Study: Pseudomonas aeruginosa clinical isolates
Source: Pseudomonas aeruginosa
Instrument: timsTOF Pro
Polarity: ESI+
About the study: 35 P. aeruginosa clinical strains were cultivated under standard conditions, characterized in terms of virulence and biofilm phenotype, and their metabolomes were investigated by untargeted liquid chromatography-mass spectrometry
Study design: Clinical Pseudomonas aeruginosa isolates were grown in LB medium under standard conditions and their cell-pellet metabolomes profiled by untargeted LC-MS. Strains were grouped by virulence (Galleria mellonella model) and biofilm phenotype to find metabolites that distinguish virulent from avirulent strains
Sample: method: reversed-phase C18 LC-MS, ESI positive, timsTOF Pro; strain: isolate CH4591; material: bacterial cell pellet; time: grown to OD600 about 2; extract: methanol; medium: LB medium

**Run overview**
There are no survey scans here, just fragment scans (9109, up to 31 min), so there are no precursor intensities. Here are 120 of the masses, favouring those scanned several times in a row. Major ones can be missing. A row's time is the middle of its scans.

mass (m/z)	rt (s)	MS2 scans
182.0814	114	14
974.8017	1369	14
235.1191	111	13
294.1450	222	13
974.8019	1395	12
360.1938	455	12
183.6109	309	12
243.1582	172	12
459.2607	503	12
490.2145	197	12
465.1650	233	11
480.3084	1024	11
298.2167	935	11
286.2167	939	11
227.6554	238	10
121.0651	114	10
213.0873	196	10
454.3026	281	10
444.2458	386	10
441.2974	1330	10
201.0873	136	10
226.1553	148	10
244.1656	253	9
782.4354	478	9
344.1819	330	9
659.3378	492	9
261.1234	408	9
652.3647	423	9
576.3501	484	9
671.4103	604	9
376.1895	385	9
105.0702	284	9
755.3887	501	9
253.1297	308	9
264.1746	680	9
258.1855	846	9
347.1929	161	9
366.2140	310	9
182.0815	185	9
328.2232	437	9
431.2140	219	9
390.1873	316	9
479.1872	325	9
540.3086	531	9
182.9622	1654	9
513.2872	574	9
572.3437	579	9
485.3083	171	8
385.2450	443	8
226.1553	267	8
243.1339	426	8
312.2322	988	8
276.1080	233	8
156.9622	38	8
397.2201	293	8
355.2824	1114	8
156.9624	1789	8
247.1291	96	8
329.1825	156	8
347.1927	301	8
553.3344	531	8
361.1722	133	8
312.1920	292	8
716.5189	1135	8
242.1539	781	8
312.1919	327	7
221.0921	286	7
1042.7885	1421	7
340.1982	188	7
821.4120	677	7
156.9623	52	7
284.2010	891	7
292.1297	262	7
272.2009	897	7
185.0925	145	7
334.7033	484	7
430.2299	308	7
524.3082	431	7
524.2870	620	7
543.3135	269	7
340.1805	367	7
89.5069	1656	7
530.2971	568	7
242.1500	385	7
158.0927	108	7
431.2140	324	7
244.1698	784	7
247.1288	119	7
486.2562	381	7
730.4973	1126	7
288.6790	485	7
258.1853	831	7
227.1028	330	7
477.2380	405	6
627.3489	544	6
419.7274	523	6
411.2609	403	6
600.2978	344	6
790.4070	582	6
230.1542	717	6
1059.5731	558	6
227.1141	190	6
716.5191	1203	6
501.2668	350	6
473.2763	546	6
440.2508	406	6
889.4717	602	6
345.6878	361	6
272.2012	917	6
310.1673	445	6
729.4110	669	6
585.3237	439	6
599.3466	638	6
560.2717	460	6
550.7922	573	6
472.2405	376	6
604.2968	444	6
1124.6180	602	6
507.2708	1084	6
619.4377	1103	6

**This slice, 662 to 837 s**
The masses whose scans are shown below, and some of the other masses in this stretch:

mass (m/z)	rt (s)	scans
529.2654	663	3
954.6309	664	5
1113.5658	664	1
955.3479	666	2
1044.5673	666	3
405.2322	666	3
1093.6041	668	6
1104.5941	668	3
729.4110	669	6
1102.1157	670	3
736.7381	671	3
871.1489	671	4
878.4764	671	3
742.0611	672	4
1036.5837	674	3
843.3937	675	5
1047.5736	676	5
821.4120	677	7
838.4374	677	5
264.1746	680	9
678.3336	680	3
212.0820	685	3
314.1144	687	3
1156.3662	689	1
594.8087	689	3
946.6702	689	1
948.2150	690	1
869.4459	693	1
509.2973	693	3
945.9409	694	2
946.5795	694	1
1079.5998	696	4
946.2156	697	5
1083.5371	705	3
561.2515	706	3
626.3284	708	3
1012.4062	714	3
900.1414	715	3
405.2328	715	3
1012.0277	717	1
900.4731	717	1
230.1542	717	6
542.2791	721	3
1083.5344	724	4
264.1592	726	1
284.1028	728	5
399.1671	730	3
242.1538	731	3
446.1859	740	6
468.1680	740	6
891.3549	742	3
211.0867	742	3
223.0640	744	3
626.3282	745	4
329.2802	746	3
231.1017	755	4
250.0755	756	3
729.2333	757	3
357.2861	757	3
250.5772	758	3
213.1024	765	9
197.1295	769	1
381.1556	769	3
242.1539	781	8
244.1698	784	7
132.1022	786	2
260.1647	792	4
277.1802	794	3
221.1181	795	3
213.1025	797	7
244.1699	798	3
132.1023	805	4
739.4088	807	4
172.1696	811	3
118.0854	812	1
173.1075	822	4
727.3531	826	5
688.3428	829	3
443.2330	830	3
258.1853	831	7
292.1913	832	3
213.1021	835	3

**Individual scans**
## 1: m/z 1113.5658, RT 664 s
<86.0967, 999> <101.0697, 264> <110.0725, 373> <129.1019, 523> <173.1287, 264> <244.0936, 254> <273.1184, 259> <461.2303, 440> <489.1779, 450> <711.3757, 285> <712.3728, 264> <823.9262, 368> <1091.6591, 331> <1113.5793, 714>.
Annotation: Low-mass fragments fit 173.1287 C8H17N2O2+, 86.0967 C5H12N+.

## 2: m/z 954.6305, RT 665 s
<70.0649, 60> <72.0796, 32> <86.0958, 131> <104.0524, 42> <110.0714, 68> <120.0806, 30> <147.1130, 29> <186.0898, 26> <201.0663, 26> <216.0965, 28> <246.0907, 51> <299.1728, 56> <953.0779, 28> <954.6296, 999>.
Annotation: Low-mass fragments fit 147.1130 C6H15N2O2+, 120.0806 C8H10N+, 110.0714 C5H8N3+, 70.0649 C4H8N+.

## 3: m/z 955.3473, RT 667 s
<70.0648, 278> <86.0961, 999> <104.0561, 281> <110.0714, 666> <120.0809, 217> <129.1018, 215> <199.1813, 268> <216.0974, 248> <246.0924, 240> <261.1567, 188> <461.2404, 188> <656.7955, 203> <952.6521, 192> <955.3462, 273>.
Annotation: Low-mass fragments fit 120.0809 C8H10N+, 110.0714 C5H8N3+, 86.0961 C5H12N+, 70.0648 C4H8N+.

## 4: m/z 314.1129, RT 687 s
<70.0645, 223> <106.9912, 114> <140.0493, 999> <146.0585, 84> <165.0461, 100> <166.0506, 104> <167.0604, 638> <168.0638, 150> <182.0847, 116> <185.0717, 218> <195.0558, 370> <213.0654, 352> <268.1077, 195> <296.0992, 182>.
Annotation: C16H16N3O4+; most likely C16H15N3O4 as [M+H]+. No structure assigned. Estimated probability 0.94.
Possible structures for C16H15N3O4 [M+H]+ (probability): 0.52 CC(O)C(NC(=O)c1cc2c(cn1)[nH]c1ccccc12)C(=O)O; 0.48 not listed
Fragment ions: 70.0645 C4H8N+; 140.0493 C10H6N+; 166.0506 C8H8NO3+; 167.0604 C11H7N2+; 182.0847 C12H10N2+•; 185.0717 C11H9N2O+; 195.0558 C12H7N2O+; 213.0654 C12H9N2O2+; 268.1077 C15H14N3O2+

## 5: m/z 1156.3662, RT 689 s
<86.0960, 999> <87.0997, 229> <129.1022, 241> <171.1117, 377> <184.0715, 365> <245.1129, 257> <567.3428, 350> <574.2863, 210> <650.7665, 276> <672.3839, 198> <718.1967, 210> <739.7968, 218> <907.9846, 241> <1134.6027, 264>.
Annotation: Low-mass fragments fit 129.1022 C6H13N2O+, 86.0960 C5H12N+.

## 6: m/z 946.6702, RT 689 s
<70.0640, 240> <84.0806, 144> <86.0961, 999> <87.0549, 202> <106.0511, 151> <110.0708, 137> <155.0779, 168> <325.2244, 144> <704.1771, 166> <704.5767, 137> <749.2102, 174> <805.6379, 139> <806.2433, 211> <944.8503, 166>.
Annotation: Low-mass fragments fit 110.0708 C5H8N3+, 87.0549 C3H7N2O+, 86.0961 C5H12N+, 84.0806 C5H10N+.

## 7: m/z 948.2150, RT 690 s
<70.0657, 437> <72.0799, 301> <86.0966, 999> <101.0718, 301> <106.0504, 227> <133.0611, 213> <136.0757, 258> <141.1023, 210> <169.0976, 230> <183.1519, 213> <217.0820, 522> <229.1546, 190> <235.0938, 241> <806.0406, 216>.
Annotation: Low-mass fragments fit 169.0976 C8H13N2O2+, 141.1023 C7H13N2O+, 136.0757 C8H10NO+, 106.0504 C3H8NO3+, 86.0966 C5H12N+, 70.0657 C4H8N+.

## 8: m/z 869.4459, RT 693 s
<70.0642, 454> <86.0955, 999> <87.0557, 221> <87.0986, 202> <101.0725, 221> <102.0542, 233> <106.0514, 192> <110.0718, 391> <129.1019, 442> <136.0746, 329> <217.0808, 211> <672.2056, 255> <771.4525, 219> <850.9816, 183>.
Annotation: Low-mass fragments fit 87.0557 C3H7N2O+.

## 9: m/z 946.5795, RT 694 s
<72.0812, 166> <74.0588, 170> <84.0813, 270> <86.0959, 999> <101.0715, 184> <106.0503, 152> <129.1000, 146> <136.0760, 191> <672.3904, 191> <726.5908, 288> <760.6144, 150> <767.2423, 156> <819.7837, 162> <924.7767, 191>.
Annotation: Low-mass fragments fit 136.0760 C8H10NO+, 106.0503 C3H8NO3+, 101.0715 C4H9N2O+, 86.0959 C5H12N+, 84.0813 C5H10N+, 72.0812 C4H10N+.

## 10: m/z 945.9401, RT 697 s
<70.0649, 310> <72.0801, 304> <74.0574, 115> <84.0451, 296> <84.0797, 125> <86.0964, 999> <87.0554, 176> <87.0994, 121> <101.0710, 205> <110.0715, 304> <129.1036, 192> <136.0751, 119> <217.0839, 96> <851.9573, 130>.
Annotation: Low-mass fragments fit 110.0715 C5H8N3+, 101.0710 C4H9N2O+, 87.0554 C3H7N2O+, 86.0964 C5H12N+, 84.0451 C4H6NO+, 70.0649 C4H8N+.

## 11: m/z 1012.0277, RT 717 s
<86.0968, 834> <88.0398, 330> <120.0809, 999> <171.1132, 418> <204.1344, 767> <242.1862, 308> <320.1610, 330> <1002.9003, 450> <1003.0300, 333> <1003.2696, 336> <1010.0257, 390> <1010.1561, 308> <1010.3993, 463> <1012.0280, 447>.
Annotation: Low-mass fragments fit 171.1132 C8H15N2O2+, 120.0809 C8H10N+, 88.0398 C3H6NO2+, 86.0968 C5H12N+.

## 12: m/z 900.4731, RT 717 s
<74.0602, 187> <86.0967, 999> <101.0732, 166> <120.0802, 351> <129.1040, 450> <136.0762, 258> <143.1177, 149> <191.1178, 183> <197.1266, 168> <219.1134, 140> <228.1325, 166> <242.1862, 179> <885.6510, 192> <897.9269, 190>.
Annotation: Low-mass fragments fit 136.0762 C8H10NO+, 86.0967 C5H12N+, 74.0602 C3H8NO+.

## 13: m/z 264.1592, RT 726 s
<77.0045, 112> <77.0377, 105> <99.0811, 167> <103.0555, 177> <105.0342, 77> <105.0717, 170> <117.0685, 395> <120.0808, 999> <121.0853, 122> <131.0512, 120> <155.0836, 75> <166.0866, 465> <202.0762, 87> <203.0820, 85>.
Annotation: C15H22NO3+; most likely C15H21NO3 as [M+H]+. No structure assigned. Estimated probability 0.99. Class: Carboxylic acids and derivatives.
Possible structures for C15H21NO3 [M+H]+ (probability): 0.34 2-(4-methylpentanoylamino)-3-phenylpropanoic acid, CC(C)CCC(=O)NC(Cc1ccccc1)C(=O)O; 0.29 Phe-C6:0, CCCCCC(=O)NC(Cc1ccccc1)C(=O)O; 0.03 2-(2-methylpentanoylamino)-3-phenylpropanoic acid, CCCC(C)C(=O)NC(Cc1ccccc1)C(=O)O; 0.34 not listed
Fragment ions: 77.0377 C6H5+; 99.0811 C6H11O+; 105.0342 C7H5O+; 120.0808 C8H10N+; 166.0866 C9H12NO2+

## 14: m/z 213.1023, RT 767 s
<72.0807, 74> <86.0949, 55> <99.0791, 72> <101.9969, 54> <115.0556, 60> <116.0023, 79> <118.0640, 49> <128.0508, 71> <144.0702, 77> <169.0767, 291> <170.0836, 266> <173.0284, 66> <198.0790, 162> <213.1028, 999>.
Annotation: C13H13N2O+; most likely C13H12N2O as [M+H]+. No structure assigned. Estimated probability 0.93.
Possible structures for C13H12N2O [M+H]+ (probability): 0.39 Harmine, COc1ccc2c(c1)[nH]c1c(C)nccc12; 0.09 6-Methoxyharman, COc1ccc2[nH]c3c(C)nccc3c2c1; 0.05 7-methoxy-1-methyl-2H-pyrido[3,4-b]indole, COc1ccc2c3cc[nH]c(C)c-3nc2c1; 0.47 not listed
Fragment ions: 169.0767 C11H9N2+; 170.0836 C11H10N2+•; 198.0790 C12H10N2O+•; 213.1028 C13H13N2O+ (precursor)

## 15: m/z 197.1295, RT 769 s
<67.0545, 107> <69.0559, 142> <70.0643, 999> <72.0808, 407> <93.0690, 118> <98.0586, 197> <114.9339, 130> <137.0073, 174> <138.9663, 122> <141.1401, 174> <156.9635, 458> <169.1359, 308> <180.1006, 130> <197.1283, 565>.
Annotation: Losses from the precursor: CO to 169.1359. Low-mass fragments fit 72.0808 C4H10N+, 67.0545 C5H7+.

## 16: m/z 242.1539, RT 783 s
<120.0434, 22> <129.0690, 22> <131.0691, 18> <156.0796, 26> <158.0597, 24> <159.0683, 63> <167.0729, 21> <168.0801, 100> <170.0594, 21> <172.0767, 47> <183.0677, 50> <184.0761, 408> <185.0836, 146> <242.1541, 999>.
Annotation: Level 4: C16H20NO+.
Fragment ions: 158.0597 C10H8NO+; 159.0683 C10H9NO+•; 168.0801 C12H10N+; 170.0594 C11H8NO+; 172.0767 C11H10NO+; 184.0761 C12H10NO+; 185.0836 C12H11NO+•; 242.1541 C16H20NO+ (precursor)

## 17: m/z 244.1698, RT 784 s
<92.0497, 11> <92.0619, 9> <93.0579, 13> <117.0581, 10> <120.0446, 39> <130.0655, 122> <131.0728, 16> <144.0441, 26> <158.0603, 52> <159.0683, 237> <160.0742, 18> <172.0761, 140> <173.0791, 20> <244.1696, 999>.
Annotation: Level 2: HHQ | C16H21NO | [M+H]+ | CCCCCCCc1cc(=O)c2ccccc2[nH]1. (Quinolines and derivatives).
Fragment ions: 92.0497 C6H6N+; 120.0446 C7H6NO+; 130.0655 C9H8N+; 144.0441 C9H6NO+ (*c1cc(=O)c2ccccc2[nH]1); 158.0603 C10H8NO+ (*Cc1cc(=O)c2ccccc2[nH]1); 159.0683 C10H9NO+•; 172.0761 C11H10NO+ (*CCc1cc(=O)c2ccccc2[nH]1); 244.1696 C16H22NO+ (precursor)

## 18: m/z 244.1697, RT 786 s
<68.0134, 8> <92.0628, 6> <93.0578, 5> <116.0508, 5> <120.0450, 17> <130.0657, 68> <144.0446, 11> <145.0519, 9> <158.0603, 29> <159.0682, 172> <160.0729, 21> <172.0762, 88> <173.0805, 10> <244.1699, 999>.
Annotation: HHQ, C16H21NO, [M+H]+, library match (level 2). SMILES CCCCCCCc1cc(=O)c2ccccc2[nH]1.
Fragment ions: 68.0134 C3H2NO+; 120.0450 C7H6NO+; 130.0657 C9H8N+; 144.0446 C9H6NO+ (*c1cc(=O)c2ccccc2[nH]1); 158.0603 C10H8NO+ (*Cc1cc(=O)c2ccccc2[nH]1); 159.0682 C10H9NO+•; 172.0762 C11H10NO+ (*CCc1cc(=O)c2ccccc2[nH]1); 244.1699 C16H22NO+ (precursor)

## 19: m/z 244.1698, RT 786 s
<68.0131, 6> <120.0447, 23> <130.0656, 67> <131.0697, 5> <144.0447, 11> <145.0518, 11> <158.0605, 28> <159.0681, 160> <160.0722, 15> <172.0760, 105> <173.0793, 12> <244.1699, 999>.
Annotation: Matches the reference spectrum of HHQ. Formula C16H21NO, ion [M+H]+, structure CCCCCCCc1cc(=O)c2ccccc2[nH]1. Compound class: Organoheterocyclic compounds / Quinolines and derivatives.
Fragment ions: 68.0131 C3H2NO+; 120.0447 C7H6NO+; 130.0656 C9H8N+; 144.0447 C9H6NO+ (*c1cc(=O)c2ccccc2[nH]1); 158.0605 C10H8NO+ (*Cc1cc(=O)c2ccccc2[nH]1); 159.0681 C10H9NO+•; 172.0760 C11H10NO+ (*CCc1cc(=O)c2ccccc2[nH]1); 244.1699 C16H22NO+ (precursor)

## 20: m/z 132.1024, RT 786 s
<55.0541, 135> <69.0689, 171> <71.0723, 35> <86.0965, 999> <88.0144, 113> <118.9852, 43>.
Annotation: C6H14NO2+; most likely C6H13NO2 as [M+H]+. No structure assigned. Estimated probability 0.97.
Possible structures for C6H13NO2 [M+H]+ (probability): 0.33 Leucine, CC(C)CC(N)C(=O)O; 0.04 Isoleucine, CCC(C)C(N)C(=O)O; 0.63 not listed
Fragment ions: 55.0541 C4H7+; 86.0965 C5H12N+

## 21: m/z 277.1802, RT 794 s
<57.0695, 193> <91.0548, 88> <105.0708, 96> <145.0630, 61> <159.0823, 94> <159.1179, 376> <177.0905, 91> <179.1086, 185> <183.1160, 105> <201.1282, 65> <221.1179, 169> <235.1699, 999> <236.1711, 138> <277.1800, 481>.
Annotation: The ion is C17H25O3+. Estimated probability 0.99.
Fragment ions: 57.0695 C4H9+; 91.0548 C7H7+; 105.0708 C8H9+; 159.1179 C12H15+; 177.0905 C11H13O2+; 201.1282 C14H17O+; 221.1179 C13H17O3+; 235.1699 C15H23O2+; 277.1800 C17H25O3+ (precursor)

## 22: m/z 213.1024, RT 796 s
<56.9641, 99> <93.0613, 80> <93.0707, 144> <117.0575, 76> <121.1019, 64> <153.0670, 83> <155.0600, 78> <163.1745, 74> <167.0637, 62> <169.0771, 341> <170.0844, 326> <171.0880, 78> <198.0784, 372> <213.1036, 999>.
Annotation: C13H13N2O+; most likely C13H12N2O as [M+H]+. No structure assigned. Estimated probability 0.92.
Possible structures for C13H12N2O [M+H]+ (probability): 0.39 Harmine, COc1ccc2c(c1)[nH]c1c(C)nccc12; 0.09 6-Methoxyharman, COc1ccc2[nH]c3c(C)nccc3c2c1; 0.52 not listed
Fragment ions: 93.0707 C7H9+; 117.0575 C8H7N+•; 155.0600 C10H7N2+; 169.0771 C11H9N2+; 170.0844 C11H10N2+•; 198.0784 C12H10N2O+•; 213.1036 C13H13N2O+ (precursor)

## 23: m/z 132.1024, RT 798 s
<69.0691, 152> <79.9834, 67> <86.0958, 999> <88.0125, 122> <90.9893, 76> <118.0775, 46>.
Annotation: C6H14NO2+; most likely C6H13NO2 as [M+H]+. No structure assigned. Estimated probability 0.97. Class: Carboxylic acids and derivatives.
Possible structures for C6H13NO2 [M+H]+ (probability): 0.33 Leucine, CC(C)CC(N)C(=O)O; 0.04 Isoleucine, CCC(C)C(N)C(=O)O; 0.63 not listed
Fragment ions: 69.0691 C5H9+; 86.0958 C5H12N+

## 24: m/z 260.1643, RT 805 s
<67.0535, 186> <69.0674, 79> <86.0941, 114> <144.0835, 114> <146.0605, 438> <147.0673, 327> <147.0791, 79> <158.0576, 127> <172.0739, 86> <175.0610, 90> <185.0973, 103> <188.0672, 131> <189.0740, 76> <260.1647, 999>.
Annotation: C16H22NO2+; most likely C16H21NO2 as [M+H]+. No structure assigned. Estimated probability 0.90.
Possible structures for C16H21NO2 [M+H]+ (probability): 0.36 2-heptyl-3-hydroxy-4(1H)-Quinolone, CCCCCCCc1nc2ccccc2c(O)c1O; 0.64 not listed
Fragment ions: 67.0535 C5H7+; 146.0605 C9H8NO+; 147.0673 C9H9NO+•; 185.0973 C13H13O+; 260.1647 C16H22NO2+ (precursor)

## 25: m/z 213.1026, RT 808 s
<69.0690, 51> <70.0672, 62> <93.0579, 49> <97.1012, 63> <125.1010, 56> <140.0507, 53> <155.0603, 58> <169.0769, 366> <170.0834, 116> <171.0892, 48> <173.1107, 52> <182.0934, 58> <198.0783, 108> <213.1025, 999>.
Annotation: C13H13N2O+; most likely C13H12N2O as [M+H]+. No structure assigned. Estimated probability 0.90.
Possible structures for C13H12N2O [M+H]+ (probability): 0.26 Harmine, COc1ccc2c(c1)[nH]c1c(C)nccc12; 0.10 6-Methoxyharman, COc1ccc2[nH]c3c(C)nccc3c2c1; 0.64 not listed
Fragment ions: 69.0690 C5H9+; 93.0579 C6H7N+•; 155.0603 C10H7N2+; 169.0769 C11H9N2+; 170.0834 C11H10N2+•; 198.0783 C12H10N2O+•; 213.1025 C13H13N2O+ (precursor)

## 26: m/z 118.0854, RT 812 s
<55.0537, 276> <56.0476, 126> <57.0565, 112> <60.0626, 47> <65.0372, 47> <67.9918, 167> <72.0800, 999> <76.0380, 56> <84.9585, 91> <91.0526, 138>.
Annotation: Losses from the precursor: CH2O2 to 72.0800. Low-mass fragments fit 55.0537 C4H7+.

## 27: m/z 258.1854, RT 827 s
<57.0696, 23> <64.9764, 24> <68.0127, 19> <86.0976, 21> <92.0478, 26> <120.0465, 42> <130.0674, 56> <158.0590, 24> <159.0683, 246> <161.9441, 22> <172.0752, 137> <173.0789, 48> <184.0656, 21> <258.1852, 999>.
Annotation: C17H24NO+; most likely C17H23NO as [M+H]+. No structure assigned. Estimated probability 0.98. Class: Quinolines and derivatives.
Possible structures for C17H23NO [M+H]+ (probability): 0.21 2-n-octyl-4-hydroxyquinoline, CCCCCCCCc1cc(=O)c2ccccc2[nH]1; 0.07 2-(5-methylheptyl)-1H-quinolin-4-one, CCC(C)CCCCc1cc(=O)c2ccccc2[nH]1; 0.72 not listed
Fragment ions: 57.0696 C4H9+; 68.0127 C3H2NO+; 159.0683 C10H9NO+•; 172.0752 C11H10NO+; 258.1852 C17H24NO+ (precursor)

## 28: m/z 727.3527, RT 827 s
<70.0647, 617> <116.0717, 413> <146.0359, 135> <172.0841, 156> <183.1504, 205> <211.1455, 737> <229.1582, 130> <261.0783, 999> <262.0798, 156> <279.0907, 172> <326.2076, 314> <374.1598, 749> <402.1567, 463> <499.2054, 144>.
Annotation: Level 4: C39H44F2N8O4 | [M+H]+.
Fragment ions: 70.0647 C4H8N+; 116.0717 C5H10NO2+; 183.1504 C10H19N2O+; 326.2076 C16H28N3O4+

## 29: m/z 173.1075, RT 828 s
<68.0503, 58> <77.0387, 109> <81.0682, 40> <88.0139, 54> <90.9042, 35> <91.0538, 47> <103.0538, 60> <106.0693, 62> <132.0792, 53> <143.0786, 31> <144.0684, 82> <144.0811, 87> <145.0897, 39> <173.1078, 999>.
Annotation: The ion is C11H13N2+. Estimated probability 0.95.
Fragment ions: 68.0503 C4H6N+; 77.0387 C6H5+; 91.0538 C7H7+; 103.0538 C8H7+; 144.0684 C9H8N2+•; 144.0811 C10H10N+; 145.0897 C10H11N+•; 173.1078 C11H13N2+ (precursor)

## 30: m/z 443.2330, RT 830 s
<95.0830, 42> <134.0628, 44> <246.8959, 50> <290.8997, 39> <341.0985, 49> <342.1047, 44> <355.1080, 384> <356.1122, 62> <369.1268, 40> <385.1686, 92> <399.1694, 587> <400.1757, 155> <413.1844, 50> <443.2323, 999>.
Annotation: The ion is C28H31N2O3+. Estimated probability 1.00. Class: Benzopyrans.
Fragment ions: 385.1686 C25H23NO3+•; 399.1694 C25H23N2O3+; 443.2323 C28H31N2O3+ (precursor)

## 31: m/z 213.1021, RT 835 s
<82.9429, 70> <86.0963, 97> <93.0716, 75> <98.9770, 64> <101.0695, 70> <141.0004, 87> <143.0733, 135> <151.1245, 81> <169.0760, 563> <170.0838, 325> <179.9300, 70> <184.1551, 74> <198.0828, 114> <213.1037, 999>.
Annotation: C13H13N2O+; most likely C13H12N2O as [M+H]+. No structure assigned. Estimated probability 0.94.
Possible structures for C13H12N2O [M+H]+ (probability): 0.39 Harmine, COc1ccc2c(c1)[nH]c1c(C)nccc12; 0.09 6-Methoxyharman, COc1ccc2[nH]c3c(C)nccc3c2c1; 0.04 7-methoxy-1-methyl-2H-pyrido[3,4-b]indole, COc1ccc2c3cc[nH]c(C)c-3nc2c1; 0.48 not listed
Fragment ions: 143.0733 C10H9N+•; 169.0760 C11H9N2+; 170.0838 C11H10N2+•; 213.1037 C13H13N2O+ (precursor)

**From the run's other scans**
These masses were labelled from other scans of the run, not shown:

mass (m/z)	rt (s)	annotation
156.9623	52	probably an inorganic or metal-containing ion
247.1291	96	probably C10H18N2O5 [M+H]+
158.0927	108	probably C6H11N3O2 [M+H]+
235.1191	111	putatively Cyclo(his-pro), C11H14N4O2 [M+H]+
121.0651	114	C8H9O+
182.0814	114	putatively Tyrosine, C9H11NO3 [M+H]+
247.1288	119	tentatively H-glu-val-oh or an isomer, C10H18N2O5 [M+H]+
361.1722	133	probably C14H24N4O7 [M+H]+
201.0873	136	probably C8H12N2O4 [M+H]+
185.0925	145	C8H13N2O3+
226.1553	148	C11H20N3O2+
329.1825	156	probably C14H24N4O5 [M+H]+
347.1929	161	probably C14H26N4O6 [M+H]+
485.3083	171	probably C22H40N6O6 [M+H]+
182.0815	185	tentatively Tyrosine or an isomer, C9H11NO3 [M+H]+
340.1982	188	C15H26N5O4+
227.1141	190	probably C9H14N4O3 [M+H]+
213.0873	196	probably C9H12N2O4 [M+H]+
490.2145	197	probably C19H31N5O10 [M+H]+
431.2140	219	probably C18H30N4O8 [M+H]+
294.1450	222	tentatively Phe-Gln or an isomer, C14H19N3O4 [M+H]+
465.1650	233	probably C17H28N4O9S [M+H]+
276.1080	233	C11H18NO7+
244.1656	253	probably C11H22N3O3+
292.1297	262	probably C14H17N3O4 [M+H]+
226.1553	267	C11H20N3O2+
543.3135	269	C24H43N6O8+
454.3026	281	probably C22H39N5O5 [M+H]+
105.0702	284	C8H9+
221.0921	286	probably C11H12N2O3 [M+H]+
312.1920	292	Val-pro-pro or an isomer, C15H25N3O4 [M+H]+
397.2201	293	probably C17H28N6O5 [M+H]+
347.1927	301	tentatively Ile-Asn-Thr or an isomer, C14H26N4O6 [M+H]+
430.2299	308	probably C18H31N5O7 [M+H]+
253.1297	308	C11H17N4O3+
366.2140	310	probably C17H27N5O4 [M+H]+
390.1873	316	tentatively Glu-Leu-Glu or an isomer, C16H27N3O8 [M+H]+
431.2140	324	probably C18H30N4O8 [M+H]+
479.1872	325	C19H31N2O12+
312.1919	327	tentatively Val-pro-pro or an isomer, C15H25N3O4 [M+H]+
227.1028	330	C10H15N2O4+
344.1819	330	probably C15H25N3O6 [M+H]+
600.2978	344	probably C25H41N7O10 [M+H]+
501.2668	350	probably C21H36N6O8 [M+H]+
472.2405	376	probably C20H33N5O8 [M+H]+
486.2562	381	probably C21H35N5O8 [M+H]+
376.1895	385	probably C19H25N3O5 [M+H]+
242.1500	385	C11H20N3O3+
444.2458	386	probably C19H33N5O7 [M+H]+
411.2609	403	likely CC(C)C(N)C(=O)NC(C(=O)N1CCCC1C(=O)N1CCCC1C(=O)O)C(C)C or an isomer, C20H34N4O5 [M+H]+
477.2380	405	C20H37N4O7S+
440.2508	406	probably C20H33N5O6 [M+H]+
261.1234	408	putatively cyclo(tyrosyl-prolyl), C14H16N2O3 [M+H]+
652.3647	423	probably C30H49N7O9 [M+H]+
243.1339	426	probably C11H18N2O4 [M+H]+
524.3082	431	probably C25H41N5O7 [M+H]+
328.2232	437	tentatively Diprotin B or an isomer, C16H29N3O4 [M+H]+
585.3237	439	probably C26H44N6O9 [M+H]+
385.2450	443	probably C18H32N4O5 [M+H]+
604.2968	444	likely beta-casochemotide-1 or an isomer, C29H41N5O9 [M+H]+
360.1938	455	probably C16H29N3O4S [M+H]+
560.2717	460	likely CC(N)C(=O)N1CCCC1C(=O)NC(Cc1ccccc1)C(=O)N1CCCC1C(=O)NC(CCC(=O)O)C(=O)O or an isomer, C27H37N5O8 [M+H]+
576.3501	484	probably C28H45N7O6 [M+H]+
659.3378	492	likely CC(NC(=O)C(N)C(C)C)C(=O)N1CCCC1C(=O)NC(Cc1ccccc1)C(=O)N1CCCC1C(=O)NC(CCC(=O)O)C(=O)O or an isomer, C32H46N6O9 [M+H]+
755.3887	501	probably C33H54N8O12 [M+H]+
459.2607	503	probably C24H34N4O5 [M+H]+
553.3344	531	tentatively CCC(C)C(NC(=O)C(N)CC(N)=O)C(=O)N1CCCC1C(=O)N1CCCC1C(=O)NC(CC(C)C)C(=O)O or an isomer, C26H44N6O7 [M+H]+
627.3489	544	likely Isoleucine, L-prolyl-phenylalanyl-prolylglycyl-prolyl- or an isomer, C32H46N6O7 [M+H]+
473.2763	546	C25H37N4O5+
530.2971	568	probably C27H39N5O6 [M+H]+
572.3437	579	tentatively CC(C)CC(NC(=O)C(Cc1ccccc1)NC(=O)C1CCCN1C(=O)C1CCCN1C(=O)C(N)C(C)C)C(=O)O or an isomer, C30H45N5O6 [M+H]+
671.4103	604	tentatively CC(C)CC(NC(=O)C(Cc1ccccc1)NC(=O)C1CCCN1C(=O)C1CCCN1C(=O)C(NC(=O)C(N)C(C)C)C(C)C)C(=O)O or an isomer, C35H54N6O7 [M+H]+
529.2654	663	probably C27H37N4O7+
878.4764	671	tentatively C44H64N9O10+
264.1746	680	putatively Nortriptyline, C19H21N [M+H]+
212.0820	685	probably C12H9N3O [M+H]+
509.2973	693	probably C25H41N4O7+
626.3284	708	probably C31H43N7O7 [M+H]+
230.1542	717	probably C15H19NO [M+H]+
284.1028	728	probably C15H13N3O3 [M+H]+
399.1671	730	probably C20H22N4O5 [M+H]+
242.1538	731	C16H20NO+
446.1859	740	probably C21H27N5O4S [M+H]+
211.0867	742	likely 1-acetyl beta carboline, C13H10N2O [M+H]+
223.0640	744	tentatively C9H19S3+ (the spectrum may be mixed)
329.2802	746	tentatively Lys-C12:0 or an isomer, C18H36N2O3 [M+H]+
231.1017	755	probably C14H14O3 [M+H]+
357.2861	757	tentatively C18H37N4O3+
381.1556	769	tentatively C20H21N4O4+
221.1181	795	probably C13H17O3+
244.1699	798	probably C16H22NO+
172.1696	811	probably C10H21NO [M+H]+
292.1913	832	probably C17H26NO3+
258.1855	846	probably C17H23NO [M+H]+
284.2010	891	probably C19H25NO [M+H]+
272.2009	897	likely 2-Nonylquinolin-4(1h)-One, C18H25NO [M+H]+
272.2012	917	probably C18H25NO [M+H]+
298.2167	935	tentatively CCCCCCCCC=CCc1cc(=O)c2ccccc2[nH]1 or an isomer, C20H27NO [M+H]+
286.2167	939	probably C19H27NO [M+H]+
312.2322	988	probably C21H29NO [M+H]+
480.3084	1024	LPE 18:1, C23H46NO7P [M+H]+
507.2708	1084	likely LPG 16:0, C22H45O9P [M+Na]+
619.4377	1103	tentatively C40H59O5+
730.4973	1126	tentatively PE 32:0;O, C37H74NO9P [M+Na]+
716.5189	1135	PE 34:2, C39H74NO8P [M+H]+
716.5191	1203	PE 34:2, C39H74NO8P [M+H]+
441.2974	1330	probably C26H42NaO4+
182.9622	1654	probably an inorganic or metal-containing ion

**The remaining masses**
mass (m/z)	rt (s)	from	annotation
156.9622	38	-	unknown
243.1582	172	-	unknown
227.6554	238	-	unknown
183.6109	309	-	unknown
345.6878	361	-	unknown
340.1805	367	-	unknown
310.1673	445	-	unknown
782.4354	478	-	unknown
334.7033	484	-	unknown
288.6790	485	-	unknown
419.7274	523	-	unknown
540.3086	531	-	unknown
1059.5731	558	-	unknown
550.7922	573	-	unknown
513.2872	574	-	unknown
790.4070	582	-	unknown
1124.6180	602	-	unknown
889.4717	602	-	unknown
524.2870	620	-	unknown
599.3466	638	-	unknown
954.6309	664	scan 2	unknown
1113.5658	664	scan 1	unknown
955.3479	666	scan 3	unknown
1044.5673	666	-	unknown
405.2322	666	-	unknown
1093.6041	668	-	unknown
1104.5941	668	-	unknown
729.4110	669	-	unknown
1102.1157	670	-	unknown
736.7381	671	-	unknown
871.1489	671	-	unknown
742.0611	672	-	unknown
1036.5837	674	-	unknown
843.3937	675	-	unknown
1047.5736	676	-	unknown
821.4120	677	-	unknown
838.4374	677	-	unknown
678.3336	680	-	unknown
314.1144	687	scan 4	probably C16H15N3O4 [M+H]+
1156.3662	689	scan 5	unknown
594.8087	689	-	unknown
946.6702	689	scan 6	unknown
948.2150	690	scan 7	unknown
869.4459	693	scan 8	unknown
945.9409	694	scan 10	unknown
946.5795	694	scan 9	unknown
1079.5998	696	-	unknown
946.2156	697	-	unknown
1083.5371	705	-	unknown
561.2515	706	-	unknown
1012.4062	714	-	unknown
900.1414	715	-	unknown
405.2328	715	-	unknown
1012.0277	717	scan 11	unknown
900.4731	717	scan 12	unknown
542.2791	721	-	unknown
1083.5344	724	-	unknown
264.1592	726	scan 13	probably C15H21NO3 [M+H]+
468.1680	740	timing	probably [M+Na]+ of the molecule that gives 446.1859 (C21H27N5O4S)
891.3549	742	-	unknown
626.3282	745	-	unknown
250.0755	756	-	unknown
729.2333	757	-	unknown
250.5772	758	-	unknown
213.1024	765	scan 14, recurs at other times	probably C13H12N2O [M+H]+ (perhaps background, or a peak's tail)
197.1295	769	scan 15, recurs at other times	unknown (perhaps background, or a peak's tail)
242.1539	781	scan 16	C16H20NO+
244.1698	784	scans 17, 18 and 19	putatively HHQ, C16H21NO [M+H]+
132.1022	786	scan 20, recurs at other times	probably C6H13NO2 [M+H]+ (perhaps background, or a peak's tail)
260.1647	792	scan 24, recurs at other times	probably C16H21NO2 [M+H]+ (perhaps background, or a peak's tail)
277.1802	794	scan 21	C17H25O3+
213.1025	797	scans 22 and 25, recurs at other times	probably C13H12N2O [M+H]+ (perhaps background, or a peak's tail)
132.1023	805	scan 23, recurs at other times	probably C6H13NO2 [M+H]+ (perhaps background, or a peak's tail)
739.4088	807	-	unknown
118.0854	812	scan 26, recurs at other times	unknown (perhaps background, or a peak's tail)
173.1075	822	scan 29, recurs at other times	C11H13N2+ (perhaps background, or a peak's tail)
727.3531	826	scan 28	probably C39H44F2N8O4 [M+H]+
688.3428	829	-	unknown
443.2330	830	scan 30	C28H31N2O3+
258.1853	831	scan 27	probably C17H23NO [M+H]+
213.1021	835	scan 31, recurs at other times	probably C13H12N2O [M+H]+ (perhaps background, or a peak's tail)
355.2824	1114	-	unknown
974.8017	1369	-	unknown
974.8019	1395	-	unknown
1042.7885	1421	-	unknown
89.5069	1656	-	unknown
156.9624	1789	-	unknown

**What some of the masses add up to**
- At 740 s, 2 masses probably come from one molecule, C21H27N5O4S: 446.1859 [M+H]+ and 468.1680 [M+Na]+.